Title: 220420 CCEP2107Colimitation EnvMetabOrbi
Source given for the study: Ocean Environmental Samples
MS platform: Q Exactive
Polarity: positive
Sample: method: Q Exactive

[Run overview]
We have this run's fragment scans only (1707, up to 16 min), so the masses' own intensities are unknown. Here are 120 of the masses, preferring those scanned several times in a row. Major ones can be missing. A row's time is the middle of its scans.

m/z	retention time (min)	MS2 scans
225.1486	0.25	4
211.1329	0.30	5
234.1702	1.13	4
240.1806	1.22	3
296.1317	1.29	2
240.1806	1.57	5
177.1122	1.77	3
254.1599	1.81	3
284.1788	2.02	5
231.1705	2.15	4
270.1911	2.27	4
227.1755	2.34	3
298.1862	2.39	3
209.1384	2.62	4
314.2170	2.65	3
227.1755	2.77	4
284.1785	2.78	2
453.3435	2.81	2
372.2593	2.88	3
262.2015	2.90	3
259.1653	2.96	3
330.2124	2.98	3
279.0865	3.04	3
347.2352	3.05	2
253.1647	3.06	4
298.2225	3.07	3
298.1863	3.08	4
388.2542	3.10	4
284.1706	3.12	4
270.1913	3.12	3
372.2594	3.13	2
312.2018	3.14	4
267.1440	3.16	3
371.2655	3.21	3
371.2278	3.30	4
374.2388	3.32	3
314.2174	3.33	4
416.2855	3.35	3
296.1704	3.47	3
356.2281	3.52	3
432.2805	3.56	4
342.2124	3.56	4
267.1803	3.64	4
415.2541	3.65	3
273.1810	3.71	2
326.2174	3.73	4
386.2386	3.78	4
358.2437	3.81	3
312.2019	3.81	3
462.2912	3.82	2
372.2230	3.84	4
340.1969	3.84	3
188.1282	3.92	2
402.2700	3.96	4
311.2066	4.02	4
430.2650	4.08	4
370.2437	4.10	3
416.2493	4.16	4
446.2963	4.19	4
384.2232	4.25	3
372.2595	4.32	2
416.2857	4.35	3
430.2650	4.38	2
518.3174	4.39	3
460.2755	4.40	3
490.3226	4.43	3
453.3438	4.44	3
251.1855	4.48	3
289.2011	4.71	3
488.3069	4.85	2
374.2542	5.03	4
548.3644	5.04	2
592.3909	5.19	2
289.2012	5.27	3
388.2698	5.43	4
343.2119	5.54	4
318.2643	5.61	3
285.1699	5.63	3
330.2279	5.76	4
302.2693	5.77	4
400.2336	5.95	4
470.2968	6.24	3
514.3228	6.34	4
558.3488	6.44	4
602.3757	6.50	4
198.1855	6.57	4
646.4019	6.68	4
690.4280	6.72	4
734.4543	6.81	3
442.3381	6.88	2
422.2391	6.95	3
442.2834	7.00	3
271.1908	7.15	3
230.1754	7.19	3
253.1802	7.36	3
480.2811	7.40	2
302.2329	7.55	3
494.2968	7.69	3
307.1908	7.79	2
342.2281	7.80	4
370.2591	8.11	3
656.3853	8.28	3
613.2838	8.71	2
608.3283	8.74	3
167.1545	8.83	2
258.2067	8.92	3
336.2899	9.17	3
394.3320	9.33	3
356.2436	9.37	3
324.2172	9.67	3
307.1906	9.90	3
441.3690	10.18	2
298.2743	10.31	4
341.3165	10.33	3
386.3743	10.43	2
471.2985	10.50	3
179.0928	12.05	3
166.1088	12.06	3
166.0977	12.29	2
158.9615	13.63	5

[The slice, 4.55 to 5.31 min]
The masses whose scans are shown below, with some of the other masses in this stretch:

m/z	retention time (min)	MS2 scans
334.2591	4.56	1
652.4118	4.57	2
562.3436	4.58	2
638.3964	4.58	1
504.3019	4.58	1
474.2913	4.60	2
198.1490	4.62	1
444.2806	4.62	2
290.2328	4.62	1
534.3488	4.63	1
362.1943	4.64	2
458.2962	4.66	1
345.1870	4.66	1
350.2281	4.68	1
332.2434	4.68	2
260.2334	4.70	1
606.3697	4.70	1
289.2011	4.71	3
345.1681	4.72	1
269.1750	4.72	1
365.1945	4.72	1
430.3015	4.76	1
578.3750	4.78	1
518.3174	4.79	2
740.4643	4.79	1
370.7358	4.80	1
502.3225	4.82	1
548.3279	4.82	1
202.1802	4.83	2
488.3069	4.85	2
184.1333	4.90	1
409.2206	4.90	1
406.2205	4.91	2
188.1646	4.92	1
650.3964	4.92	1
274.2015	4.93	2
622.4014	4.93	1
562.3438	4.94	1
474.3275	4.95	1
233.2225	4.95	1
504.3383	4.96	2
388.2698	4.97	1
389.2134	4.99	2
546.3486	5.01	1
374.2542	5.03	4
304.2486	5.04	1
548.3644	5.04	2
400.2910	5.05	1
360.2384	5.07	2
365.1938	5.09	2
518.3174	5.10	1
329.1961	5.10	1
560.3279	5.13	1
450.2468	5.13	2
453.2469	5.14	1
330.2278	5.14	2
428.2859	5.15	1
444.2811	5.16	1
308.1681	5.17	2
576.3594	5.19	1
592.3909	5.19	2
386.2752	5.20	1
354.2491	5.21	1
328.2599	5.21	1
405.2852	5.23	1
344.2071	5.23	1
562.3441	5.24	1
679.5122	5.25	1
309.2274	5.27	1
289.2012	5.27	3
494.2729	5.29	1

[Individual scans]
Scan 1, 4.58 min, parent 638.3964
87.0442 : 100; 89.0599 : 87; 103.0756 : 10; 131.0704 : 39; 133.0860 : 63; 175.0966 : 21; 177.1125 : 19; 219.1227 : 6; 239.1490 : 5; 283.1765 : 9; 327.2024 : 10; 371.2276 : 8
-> Likely formula C27H56O15 ([M+NH4]+, ion C27H60NO15+).
Fragment ions: 371.2276 = C16H35O9+; 327.2024 = C14H31O8+; 239.1490 = C10H23O6+; 219.1227 = C10H19O5+; 177.1125 = C8H17O4+; 175.0966 = C8H15O4+; 131.0704 = C6H11O3+; 103.0756 = C5H11O2+; 89.0599 = C4H9O2+; 87.0442 = C4H7O2+

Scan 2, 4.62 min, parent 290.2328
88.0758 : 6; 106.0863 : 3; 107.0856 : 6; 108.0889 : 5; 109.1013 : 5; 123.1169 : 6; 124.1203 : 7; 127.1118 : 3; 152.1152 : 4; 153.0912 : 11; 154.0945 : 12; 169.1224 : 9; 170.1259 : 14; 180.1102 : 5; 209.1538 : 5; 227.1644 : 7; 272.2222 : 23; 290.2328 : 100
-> Ion formula probably C15H32NO4+.
Fragment ions: 290.2328 = precursor; 272.2222 = C15H30NO3+ (H2O lost); 227.1644 = C13H23O3+; 209.1538 = C13H21O2+; 153.0912 = C9H13O2+; 127.1118 = C8H15O+; 123.1169 = C9H15+; 109.1013 = C8H13+; 107.0856 = C8H11+

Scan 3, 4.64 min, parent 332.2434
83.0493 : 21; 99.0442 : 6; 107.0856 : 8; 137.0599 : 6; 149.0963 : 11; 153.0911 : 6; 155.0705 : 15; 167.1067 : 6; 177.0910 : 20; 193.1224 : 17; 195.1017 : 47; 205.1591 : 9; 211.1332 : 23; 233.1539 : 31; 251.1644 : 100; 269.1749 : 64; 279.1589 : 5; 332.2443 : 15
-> Likely formula C17H30O5 ([M+NH4]+, ion C17H34NO5+).
Fragment ions: 332.2443 = precursor; 269.1749 = C15H25O4+; 251.1644 = C15H23O3+; 233.1539 = C15H21O2+; 205.1591 = C14H21O+; 177.0910 = C11H13O2+; 167.1067 = C10H15O2+; 155.0705 = C8H11O3+; 153.0911 = C9H13O2+; 149.0963 = C10H13O+; 137.0599 = C8H9O2+; 107.0856 = C8H11+; 99.0442 = C5H7O2+; 83.0493 = C5H7O+

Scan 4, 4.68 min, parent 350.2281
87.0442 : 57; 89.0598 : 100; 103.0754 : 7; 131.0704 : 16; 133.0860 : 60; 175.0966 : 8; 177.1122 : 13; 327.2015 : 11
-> Small ions: 131.0704 C6H11O3+, 103.0754 C5H11O2+, 89.0598 C4H9O2+, 87.0442 C4H7O2+. Possible markers: 89.0598 (polyethylene glycol unit). Candidate ion formulas, none certain: C15H32N3O6+, score 0.25.

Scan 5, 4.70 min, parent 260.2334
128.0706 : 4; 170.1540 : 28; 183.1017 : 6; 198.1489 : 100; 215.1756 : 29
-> Neutral losses: C2H7N to 215.1756. Small ions: 170.1540 C10H20NO+. Candidate ion formulas, none certain: C13H30N3O2+, score 0.14.

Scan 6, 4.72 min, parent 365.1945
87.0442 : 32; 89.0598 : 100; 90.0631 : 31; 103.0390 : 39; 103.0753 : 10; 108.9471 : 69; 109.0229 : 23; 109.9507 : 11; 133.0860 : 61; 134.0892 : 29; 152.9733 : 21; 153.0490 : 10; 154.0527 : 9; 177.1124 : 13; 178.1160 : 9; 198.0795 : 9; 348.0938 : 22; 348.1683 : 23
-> Ion formula probably C18H30NaO6+. This ion alone may not settle the call.
Fragment ions: 177.1124 = C8H17O4+; 103.0753 = C5H11O2+; 103.0390 = C4H7O3+; 89.0598 = C4H9O2+; 87.0442 = C4H7O2+

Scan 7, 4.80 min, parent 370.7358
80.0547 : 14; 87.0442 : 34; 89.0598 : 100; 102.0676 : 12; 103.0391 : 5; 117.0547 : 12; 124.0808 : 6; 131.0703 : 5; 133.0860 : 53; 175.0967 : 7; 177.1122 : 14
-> Small ions: 117.0547 C5H9O3+, 103.0391 C4H7O3+, 89.0598 C4H9O2+, 87.0442 C4H7O2+. Possible markers: 89.0598 (polyethylene glycol unit).

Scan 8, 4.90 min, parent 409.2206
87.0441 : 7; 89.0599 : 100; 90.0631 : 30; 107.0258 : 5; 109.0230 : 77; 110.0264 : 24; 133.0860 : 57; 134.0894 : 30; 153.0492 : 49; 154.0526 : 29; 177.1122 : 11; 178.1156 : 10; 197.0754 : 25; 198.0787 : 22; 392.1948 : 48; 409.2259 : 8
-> Neutral losses: NH3 to 392.1948. Small ions: 89.0599 C4H9O2+, 87.0441 C4H7O2+. Possible markers: 89.0599 (polyethylene glycol unit).

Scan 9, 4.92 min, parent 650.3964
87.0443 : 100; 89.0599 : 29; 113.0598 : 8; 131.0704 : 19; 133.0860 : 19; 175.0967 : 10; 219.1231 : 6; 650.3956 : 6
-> Likely CC(=O)OCCOCCOCCOCCOCCOCCOCCOCCOCCOCCOCCOCCOCCO (C28H56O15, [M+NH4]+).
Fragment ions: 650.3956 = precursor; 219.1231 = C10H19O5+; 175.0967 = C8H15O4+; 131.0704 = C6H11O3+; 113.0598 = C6H9O2+; 89.0599 = C4H9O2+; 87.0443 = C4H7O2+
Possible structures for C28H56O15 [M+NH4]+ (probability): CC(=O)OCCOCCOCCOCCOCCOCCOCCOCCOCCOCCOCCOCCOCCO (0.73); not listed (0.27)

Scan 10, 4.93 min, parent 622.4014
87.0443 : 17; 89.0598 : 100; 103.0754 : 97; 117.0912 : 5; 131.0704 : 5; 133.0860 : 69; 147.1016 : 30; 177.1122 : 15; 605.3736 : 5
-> Tentatively COCCOCCOCCOCCOCCOCCOCCOCCOCCOCCOCCOCCOCCO (C27H56O14, [M+NH4]+).
Fragment ions: 605.3736 = C27H57O14+ (NH3 lost); 177.1122 = C8H17O4+; 147.1016 = C7H15O3+; 131.0704 = C6H11O3+; 117.0912 = C6H13O2+; 103.0754 = C5H11O2+; 89.0598 = C4H9O2+; 87.0443 = C4H7O2+
Possible structures for C27H56O14 [M+NH4]+ (probability): COCCOCCOCCOCCOCCOCCOCCOCCOCCOCCOCCOCCOCCO (0.65); not listed (0.35)

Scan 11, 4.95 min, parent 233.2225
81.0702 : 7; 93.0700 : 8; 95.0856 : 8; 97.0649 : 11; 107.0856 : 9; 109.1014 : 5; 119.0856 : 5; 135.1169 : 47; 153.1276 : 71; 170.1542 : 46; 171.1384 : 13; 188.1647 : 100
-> Neutral losses: C2H7N to 188.1647. Candidate ion formulas, none certain: C12H29N2O2+, score 0.12.

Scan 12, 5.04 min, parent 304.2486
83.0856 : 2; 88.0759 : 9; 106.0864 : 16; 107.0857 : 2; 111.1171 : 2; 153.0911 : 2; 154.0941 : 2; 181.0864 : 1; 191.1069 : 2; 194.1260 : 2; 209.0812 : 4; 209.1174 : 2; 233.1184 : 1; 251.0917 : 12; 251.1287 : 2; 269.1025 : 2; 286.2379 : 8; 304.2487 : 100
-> Likely formula C16H33NO4 ([M+H]+, ion C16H34NO4+).
Fragment ions: 304.2487 = precursor; 286.2379 = C16H32NO3+ (H2O lost); 153.0911 = C9H13O2+; 111.1171 = C8H15+; 107.0857 = C8H11+; 106.0864 = C4H12NO2+; 88.0759 = C4H10NO+; 83.0856 = C6H11+

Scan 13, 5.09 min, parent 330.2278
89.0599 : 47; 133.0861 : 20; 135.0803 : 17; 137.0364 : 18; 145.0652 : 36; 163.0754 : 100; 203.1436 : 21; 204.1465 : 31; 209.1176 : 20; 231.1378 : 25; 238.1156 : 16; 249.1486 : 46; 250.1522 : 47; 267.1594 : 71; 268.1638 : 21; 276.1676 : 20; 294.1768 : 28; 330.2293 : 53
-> Ion formula probably C17H32NO5+.
Fragment ions: 330.2293 = precursor; 267.1594 = C15H23O4+; 249.1486 = C15H21O3+; 231.1378 = C15H19O2+; 203.1436 = C14H19O+; 163.0754 = C10H11O2+; 145.0652 = C10H9O+; 135.0803 = C9H11O+
Possible structures for C17H28O5 [M+NH4]+ (probability): Arteether, CCOC1OC2OC3(C)CCC4C(C)CCC(C1C)C24OO3 (0.17); not listed (0.83)

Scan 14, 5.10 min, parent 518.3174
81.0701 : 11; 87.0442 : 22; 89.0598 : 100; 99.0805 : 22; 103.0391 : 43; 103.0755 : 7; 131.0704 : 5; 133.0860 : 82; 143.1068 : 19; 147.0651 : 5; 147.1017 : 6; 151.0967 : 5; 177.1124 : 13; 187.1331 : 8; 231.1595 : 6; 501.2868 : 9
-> Likely formula C22H44O12 ([M+NH4]+, ion C22H48NO12+).
Fragment ions: 231.1595 = C12H23O4+; 187.1331 = C10H19O3+; 177.1124 = C8H17O4+; 151.0967 = C6H15O4+; 147.1017 = C7H15O3+; 147.0651 = C6H11O4+; 143.1068 = C8H15O2+; 131.0704 = C6H11O3+; 103.0755 = C5H11O2+; 103.0391 = C4H7O3+; 99.0805 = C6H11O+; 89.0598 = C4H9O2+; 87.0442 = C4H7O2+; 81.0701 = C6H9+

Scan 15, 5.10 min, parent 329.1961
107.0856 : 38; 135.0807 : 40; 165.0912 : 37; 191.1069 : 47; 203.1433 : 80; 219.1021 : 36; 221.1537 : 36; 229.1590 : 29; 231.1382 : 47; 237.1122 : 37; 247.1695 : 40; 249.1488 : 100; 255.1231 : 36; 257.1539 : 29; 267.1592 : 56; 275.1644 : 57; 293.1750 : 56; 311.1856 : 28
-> Ion formula C17H29O6+; adduct and structure open.
Fragment ions: 311.1856 = C17H27O5+ (H2O lost); 293.1750 = C17H25O4+ (2 H2O lost); 275.1644 = C17H23O3+ (3 H2O lost); 267.1592 = C15H23O4+ (C2H6O2 lost); 257.1539 = C17H21O2+; 255.1231 = C13H19O5+ (C4H10O lost); 249.1488 = C15H21O3+; 247.1695 = C16H23O2+; 231.1382 = C15H19O2+; 229.1590 = C16H21O+; 221.1537 = C14H21O2+; 203.1433 = C14H19O+; 165.0912 = C10H13O2+; 135.0807 = C9H11O+; 107.0856 = C8H11+

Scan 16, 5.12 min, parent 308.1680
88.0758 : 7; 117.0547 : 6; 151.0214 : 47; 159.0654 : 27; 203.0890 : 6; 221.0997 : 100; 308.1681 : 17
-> Ion formula C17H26NO2S+; adduct and structure open.
Fragment ions: 308.1681 = precursor; 221.0997 = C13H17OS+ (C4H9NO lost); 203.0890 = C13H15S+; 151.0214 = C8H7OS+; 88.0758 = C4H10NO+

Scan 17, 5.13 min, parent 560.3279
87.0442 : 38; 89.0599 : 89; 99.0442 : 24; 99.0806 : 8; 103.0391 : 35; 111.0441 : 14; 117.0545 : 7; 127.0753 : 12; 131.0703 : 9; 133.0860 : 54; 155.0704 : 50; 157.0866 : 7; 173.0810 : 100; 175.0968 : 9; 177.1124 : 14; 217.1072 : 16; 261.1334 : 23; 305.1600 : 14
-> Likely formula C24H46O13 ([M+NH4]+, ion C24H50NO13+).
Fragment ions: 305.1600 = C14H25O7+; 261.1334 = C12H21O6+; 217.1072 = C10H17O5+; 177.1124 = C8H17O4+; 175.0968 = C8H15O4+; 173.0810 = C8H13O4+; 157.0866 = C8H13O3+; 155.0704 = C8H11O3+; 131.0703 = C6H11O3+; 127.0753 = C7H11O2+; 117.0545 = C5H9O3+; 111.0441 = C6H7O2+; 103.0391 = C4H7O3+; 99.0806 = C6H11O+; 99.0442 = C5H7O2+; 89.0599 = C4H9O2+; 87.0442 = C4H7O2+
Possible structures for C24H46O13 [M+NH4]+ (probability): O=C(O)CCCCC(=O)OCCOCCOCCOCCOCCOCCOCCOCCOCCO (0.42); not listed (0.58)

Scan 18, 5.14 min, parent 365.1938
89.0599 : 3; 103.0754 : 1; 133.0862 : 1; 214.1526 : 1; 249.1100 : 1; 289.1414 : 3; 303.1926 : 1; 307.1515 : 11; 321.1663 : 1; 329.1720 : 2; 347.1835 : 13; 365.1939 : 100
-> Likely formula C18H30O6 ([M+Na]+, ion C18H30NaO6+).
Fragment ions: 365.1939 = precursor; 347.1835 = C18H28NaO5+ (H2O lost); 307.1515 = C15H24NaO5+ (C3H6O lost); 303.1926 = C17H28NaO3+ (CH2O3 lost); 289.1414 = C15H22NaO4+ (C3H8O2 lost); 249.1100 = C12H18NaO4+; 103.0754 = C5H11O2+; 89.0599 = C4H9O2+
Possible structures for C18H30O6 [M+Na]+ (probability): 2,3-Dinor-TXB2 (LMFA03030003), CCCCCC(O)C=CC1OC(O)CC(O)C1CC=CCC(=O)O (0.06); 2,3-Dinor-6-keto-prostaglandin F1 a, CCCCCC(O)C=CC1C(O)CC(O)C1CC(=O)CCC(=O)O (0.05); not listed (0.89)

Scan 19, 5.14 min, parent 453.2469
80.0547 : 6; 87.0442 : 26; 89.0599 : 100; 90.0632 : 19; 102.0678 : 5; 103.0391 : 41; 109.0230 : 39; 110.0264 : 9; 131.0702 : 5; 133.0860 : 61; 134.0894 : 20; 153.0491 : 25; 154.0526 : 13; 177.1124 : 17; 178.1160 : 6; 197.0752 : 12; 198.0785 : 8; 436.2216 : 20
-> Neutral losses: NH3 to 436.2216. Small ions: 131.0702 C6H11O3+, 103.0391 C4H7O3+, 89.0599 C4H9O2+, 87.0442 C4H7O2+. Possible markers: 89.0599 (polyethylene glycol unit).

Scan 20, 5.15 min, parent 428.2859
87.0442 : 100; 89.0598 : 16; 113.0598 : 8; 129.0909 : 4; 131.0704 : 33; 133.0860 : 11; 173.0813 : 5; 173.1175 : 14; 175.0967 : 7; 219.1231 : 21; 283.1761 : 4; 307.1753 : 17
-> Likely formula C19H38O9 ([M+NH4]+, ion C19H42NO9+). Likely class: Carboxylic acids and derivatives.
Fragment ions: 283.1761 = C12H27O7+; 219.1231 = C10H19O5+; 175.0967 = C8H15O4+; 173.1175 = C9H17O3+; 173.0813 = C8H13O4+; 131.0704 = C6H11O3+; 129.0909 = C7H13O2+; 113.0598 = C6H9O2+; 89.0598 = C4H9O2+; 87.0442 = C4H7O2+
Possible structures for C19H38O9 [M+NH4]+ (probability): CC(=O)OCCOCCOCCOCCOCCOCCOCCOC(C)C (0.18); COC(=O)CCOCCOCCOCCOCCOCCOCCOC(C)C (0.04); CC(C)(C)OC(=O)CCOCCOCCOCCOCCOCCOCCO (0.03); not listed (0.75)

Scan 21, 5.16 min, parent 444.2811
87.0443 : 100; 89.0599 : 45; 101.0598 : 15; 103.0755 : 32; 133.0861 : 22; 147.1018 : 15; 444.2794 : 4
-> Likely formula C19H38O10 ([M+NH4]+, ion C19H42NO10+).
Fragment ions: 444.2794 = precursor; 147.1018 = C7H15O3+; 103.0755 = C5H11O2+; 101.0598 = C5H9O2+; 89.0599 = C4H9O2+; 87.0443 = C4H7O2+
Possible structures for C19H38O10 [M+NH4]+ (probability): COCCOCCOCCOCCOCCOCCOCCOCCC(=O)OC (0.32); not listed (0.68)

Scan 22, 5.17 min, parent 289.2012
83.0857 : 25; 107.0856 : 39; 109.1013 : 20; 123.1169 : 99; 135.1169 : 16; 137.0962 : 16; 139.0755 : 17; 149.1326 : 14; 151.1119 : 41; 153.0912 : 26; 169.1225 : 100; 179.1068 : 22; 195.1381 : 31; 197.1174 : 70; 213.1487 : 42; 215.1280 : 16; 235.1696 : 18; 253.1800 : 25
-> Likely formula C15H28O5 ([M+H]+, ion C15H29O5+).
Fragment ions: 253.1800 = C15H25O3+ (2 H2O lost); 235.1696 = C15H23O2+ (3 H2O lost); 215.1280 = C11H19O4+ (C4H10O lost); 213.1487 = C12H21O3+ (C3H8O2 lost); 195.1381 = C12H19O2+; 169.1225 = C10H17O2+; 153.0912 = C9H13O2+; 151.1119 = C10H15O+; 149.1326 = C11H17+; 139.0755 = C8H11O2+; 137.0962 = C9H13O+; 135.1169 = C10H15+; 123.1169 = C9H15+; 109.1013 = C8H13+; 107.0856 = C8H11+; 83.0857 = C6H11+

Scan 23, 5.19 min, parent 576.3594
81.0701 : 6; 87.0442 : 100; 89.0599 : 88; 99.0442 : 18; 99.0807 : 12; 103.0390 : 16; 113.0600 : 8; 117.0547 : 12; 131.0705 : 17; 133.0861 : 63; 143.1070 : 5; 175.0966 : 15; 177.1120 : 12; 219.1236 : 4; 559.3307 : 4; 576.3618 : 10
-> Likely formula C25H50O13 ([M+NH4]+, ion C25H54NO13+).
Fragment ions: 576.3618 = precursor; 219.1236 = C10H19O5+; 177.1120 = C8H17O4+; 175.0966 = C8H15O4+; 143.1070 = C8H15O2+; 131.0705 = C6H11O3+; 117.0547 = C5H9O3+; 113.0600 = C6H9O2+; 103.0390 = C4H7O3+; 99.0807 = C6H11O+; 99.0442 = C5H7O2+; 89.0599 = C4H9O2+; 87.0442 = C4H7O2+; 81.0701 = C6H9+
Possible structures for C25H50O13 [M+NH4]+ (probability): COCCOCCOCCOCCOCCOCCOCCOCCOCCOCCOCCC(=O)OC (0.05); OCCOCCOCCOCCOCCOCCOCCOCCOCCOCCOCCOCC1CO1 (0.05); CCOC(=O)CCOCCOCCOCCOCCOCCOCCOCCOCCOCCOCCO (0.05); COCCOCCOCCOCCOCCOCCOCCOCCOCCOCCOCCOC(C)=O (0.03); not listed (0.82)

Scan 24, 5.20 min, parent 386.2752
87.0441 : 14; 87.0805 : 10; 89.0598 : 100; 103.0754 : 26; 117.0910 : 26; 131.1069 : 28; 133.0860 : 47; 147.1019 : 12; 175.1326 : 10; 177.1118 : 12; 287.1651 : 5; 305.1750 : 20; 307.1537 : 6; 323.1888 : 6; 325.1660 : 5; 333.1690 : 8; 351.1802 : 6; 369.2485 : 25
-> Tentatively CCCOCCOCCOCCOCCOCCOCCOCCO (C17H36O8, [M+NH4]+).
Fragment ions: 369.2485 = C17H37O8+ (NH3 lost); 177.1118 = C8H17O4+; 175.1326 = C9H19O3+; 147.1019 = C7H15O3+; 131.1069 = C7H15O2+; 117.0910 = C6H13O2+; 103.0754 = C5H11O2+; 89.0598 = C4H9O2+; 87.0805 = C5H11O+; 87.0441 = C4H7O2+
Possible structures for C17H36O8 [M+NH4]+ (probability): CCCOCCOCCOCCOCCOCCOCCOCCO (0.59); CC(C)OCCOCCOCCOCCOCCOCCOCCO (0.06); not listed (0.35)

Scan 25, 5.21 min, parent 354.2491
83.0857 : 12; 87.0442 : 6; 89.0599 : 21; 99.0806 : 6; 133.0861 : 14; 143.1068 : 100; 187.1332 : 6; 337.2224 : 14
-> Likely formula C16H32O7 ([M+NH4]+, ion C16H36NO7+).
Fragment ions: 337.2224 = C16H33O7+ (NH3 lost); 187.1332 = C10H19O3+; 143.1068 = C8H15O2+; 99.0806 = C6H11O+; 89.0599 = C4H9O2+; 87.0442 = C4H7O2+; 83.0857 = C6H11+
Possible structures for C16H32O7 [M+NH4]+ (probability): CCCCCC(=O)OCCOCCOCCOCCOCCO (0.11); not listed (0.89)

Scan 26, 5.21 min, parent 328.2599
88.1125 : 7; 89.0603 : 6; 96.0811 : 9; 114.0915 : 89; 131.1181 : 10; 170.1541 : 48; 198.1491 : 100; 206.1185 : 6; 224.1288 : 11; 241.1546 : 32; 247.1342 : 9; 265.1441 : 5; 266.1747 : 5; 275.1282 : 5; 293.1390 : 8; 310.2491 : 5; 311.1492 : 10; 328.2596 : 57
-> Likely formula C17H33N3O3 ([M+H]+, ion C17H34N3O3+).
Fragment ions: 328.2596 = precursor; 310.2491 = C17H32N3O2+ (H2O lost); 241.1546 = C12H21N2O3+ (C5H13N lost); 198.1491 = C11H20NO2+; 170.1541 = C10H20NO+; 131.1181 = C6H15N2O+; 114.0915 = C6H12NO+; 96.0811 = C6H10N+; 88.1125 = C5H14N+

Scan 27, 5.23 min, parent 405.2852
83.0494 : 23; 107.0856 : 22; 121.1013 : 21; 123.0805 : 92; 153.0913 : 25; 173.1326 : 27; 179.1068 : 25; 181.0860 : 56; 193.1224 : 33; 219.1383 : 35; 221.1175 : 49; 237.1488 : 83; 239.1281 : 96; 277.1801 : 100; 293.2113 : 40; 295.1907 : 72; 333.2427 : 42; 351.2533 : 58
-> Neutral losses: 3 H2O to 351.2533. Small ions: 173.1326 C13H17+, 153.0913 C9H13O2+, 123.0805 C8H11O+, 121.1013 C9H13+, 107.0856 C8H11+, 83.0494 C5H7O+. Candidate ion formulas, none certain: C21H41O7+, score 0.14.

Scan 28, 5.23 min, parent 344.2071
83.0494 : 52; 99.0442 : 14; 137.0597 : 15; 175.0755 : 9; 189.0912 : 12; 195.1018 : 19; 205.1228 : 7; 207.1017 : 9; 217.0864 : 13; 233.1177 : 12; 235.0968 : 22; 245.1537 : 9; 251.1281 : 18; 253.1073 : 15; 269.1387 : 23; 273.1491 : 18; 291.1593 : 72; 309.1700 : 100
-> Likely formula C17H26O6 ([M+NH4]+, ion C17H30NO6+).
Fragment ions: 309.1700 = C17H25O5+ (H2O + NH3 lost); 291.1593 = C17H23O4+ (2 H2O + NH3 lost); 273.1491 = C17H21O3+; 269.1387 = C14H21O5+ (C3H9NO lost); 251.1281 = C14H19O4+; 245.1537 = C16H21O2+; 233.1177 = C14H17O3+; 195.1018 = C11H15O3+; 189.0912 = C12H13O2+; 175.0755 = C11H11O2+; 137.0597 = C8H9O2+; 99.0442 = C5H7O2+; 83.0494 = C5H7O+

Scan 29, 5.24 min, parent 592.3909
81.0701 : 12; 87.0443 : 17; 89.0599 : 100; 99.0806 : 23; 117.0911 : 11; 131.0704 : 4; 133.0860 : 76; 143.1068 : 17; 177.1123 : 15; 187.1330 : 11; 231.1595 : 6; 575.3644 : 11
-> Likely formula C26H54O13 ([M+NH4]+, ion C26H58NO13+). Likely class: Organooxygen compounds.
Fragment ions: 575.3644 = C26H55O13+ (NH3 lost); 231.1595 = C12H23O4+; 187.1330 = C10H19O3+; 177.1123 = C8H17O4+; 143.1068 = C8H15O2+; 131.0704 = C6H11O3+; 117.0911 = C6H13O2+; 99.0806 = C6H11O+; 89.0599 = C4H9O2+; 87.0443 = C4H7O2+; 81.0701 = C6H9+

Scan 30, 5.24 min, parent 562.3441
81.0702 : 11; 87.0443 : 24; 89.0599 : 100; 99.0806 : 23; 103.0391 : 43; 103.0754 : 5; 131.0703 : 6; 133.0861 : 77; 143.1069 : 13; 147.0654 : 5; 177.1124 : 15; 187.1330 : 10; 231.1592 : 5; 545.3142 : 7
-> Likely formula C24H48O13 ([M+NH4]+, ion C24H52NO13+).
Fragment ions: 231.1592 = C12H23O4+; 187.1330 = C10H19O3+; 177.1124 = C8H17O4+; 147.0654 = C6H11O4+; 143.1069 = C8H15O2+; 131.0703 = C6H11O3+; 103.0754 = C5H11O2+; 103.0391 = C4H7O3+; 99.0806 = C6H11O+; 89.0599 = C4H9O2+; 87.0443 = C4H7O2+; 81.0702 = C6H9+

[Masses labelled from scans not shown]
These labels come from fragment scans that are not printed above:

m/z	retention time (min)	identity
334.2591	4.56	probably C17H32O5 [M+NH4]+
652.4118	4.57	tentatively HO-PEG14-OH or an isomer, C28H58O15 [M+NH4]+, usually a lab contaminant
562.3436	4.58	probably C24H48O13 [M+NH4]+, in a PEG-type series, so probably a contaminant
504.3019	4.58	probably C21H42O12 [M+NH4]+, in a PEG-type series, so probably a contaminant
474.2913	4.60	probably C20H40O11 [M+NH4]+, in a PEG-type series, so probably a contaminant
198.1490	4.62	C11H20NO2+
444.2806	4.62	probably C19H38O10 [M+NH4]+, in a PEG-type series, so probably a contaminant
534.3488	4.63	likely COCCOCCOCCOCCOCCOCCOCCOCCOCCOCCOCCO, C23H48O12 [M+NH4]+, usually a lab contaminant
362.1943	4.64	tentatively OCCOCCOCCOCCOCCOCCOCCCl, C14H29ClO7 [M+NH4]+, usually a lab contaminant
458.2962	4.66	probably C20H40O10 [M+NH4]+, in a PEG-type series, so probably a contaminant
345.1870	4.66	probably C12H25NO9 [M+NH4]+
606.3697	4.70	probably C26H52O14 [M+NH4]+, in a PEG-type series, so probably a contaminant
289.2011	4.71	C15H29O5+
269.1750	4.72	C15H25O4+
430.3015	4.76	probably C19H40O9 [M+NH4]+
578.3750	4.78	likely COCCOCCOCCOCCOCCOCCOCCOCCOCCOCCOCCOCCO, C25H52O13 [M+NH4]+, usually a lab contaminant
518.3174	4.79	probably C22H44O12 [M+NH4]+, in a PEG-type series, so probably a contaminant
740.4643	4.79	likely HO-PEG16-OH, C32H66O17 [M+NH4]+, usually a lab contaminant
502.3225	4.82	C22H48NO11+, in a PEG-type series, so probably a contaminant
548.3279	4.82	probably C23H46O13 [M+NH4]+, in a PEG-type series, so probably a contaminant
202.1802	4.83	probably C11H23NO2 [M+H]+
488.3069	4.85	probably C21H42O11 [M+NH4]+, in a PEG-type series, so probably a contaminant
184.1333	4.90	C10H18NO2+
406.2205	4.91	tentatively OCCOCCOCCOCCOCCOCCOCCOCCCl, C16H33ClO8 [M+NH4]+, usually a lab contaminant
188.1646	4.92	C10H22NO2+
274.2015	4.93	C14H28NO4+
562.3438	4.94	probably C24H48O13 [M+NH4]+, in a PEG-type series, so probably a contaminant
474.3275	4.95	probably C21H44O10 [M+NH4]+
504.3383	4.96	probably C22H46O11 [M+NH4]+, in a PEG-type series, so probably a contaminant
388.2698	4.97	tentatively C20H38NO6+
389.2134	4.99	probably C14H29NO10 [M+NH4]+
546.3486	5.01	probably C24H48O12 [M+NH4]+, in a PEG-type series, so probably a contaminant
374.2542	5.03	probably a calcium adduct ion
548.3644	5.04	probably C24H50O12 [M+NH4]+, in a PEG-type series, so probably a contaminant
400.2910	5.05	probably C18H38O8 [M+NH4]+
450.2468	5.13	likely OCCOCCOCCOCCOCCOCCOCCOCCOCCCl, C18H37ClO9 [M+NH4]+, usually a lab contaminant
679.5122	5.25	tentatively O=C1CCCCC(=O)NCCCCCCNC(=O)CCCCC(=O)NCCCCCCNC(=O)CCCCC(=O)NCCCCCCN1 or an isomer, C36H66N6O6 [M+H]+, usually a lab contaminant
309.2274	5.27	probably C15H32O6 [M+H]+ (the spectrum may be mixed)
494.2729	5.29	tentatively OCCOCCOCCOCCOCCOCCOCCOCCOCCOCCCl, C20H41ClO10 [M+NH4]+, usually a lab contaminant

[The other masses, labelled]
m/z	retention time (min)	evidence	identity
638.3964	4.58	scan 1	probably C27H56O15 [M+NH4]+, in a PEG-type series, so probably a contaminant
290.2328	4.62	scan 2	tentatively C15H32NO4+
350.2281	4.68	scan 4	unassigned
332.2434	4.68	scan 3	probably C17H30O5 [M+NH4]+
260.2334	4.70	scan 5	unassigned
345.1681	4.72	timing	probably [M+H]+ of the molecule that gives 362.1943 (tentatively OCCOCCOCCOCCOCCOCCOCCCl), usually a lab contaminant
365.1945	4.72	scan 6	tentatively C18H30NaO6+
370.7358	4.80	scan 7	unassigned
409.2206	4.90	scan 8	unassigned
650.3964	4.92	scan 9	likely CC(=O)OCCOCCOCCOCCOCCOCCOCCOCCOCCOCCOCCOCCOCCO, C28H56O15 [M+NH4]+, usually a lab contaminant
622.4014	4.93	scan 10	tentatively COCCOCCOCCOCCOCCOCCOCCOCCOCCOCCOCCOCCOCCO, C27H56O14 [M+NH4]+, usually a lab contaminant
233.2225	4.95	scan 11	unassigned
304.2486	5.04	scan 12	probably C16H33NO4 [M+H]+
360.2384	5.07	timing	probably [M+NH4]+ of the molecule that gives 365.1938 (C18H30O6)
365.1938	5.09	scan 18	probably C18H30O6 [M+Na]+
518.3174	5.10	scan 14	probably C22H44O12 [M+NH4]+, in a PEG-type series, so probably a contaminant
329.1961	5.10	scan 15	C17H29O6+
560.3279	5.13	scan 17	probably C24H46O13 [M+NH4]+
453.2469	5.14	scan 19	unassigned
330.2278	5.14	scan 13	tentatively C17H32NO5+
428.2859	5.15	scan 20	probably C19H38O9 [M+NH4]+
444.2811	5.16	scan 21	probably C19H38O10 [M+NH4]+, in a PEG-type series, so probably a contaminant
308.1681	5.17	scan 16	C17H26NO2S+
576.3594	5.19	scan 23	probably C25H50O13 [M+NH4]+, in a PEG-type series, so probably a contaminant
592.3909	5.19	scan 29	probably C26H54O13 [M+NH4]+, in a PEG-type series, so probably a contaminant
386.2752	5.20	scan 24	tentatively CCCOCCOCCOCCOCCOCCOCCOCCO, C17H36O8 [M+NH4]+, usually a lab contaminant
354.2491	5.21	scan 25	probably C16H32O7 [M+NH4]+
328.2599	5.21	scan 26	probably C17H33N3O3 [M+H]+
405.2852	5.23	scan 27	unassigned
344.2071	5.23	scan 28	probably C17H26O6 [M+NH4]+
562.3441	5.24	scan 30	probably C24H48O13 [M+NH4]+, in a PEG-type series, so probably a contaminant
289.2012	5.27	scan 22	probably C15H28O5 [M+H]+

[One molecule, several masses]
- At 4.64 min, 2 masses probably come from one molecule, tentatively OCCOCCOCCOCCOCCOCCOCCCl (C14H29ClO7), usually a lab contaminant: 362.1943 [M+NH4]+ and 345.1681 [M+H]+.
- At 5.09 min, 2 masses probably come from one molecule, C18H30O6: 365.1938 [M+Na]+ and 360.2384 [M+NH4]+.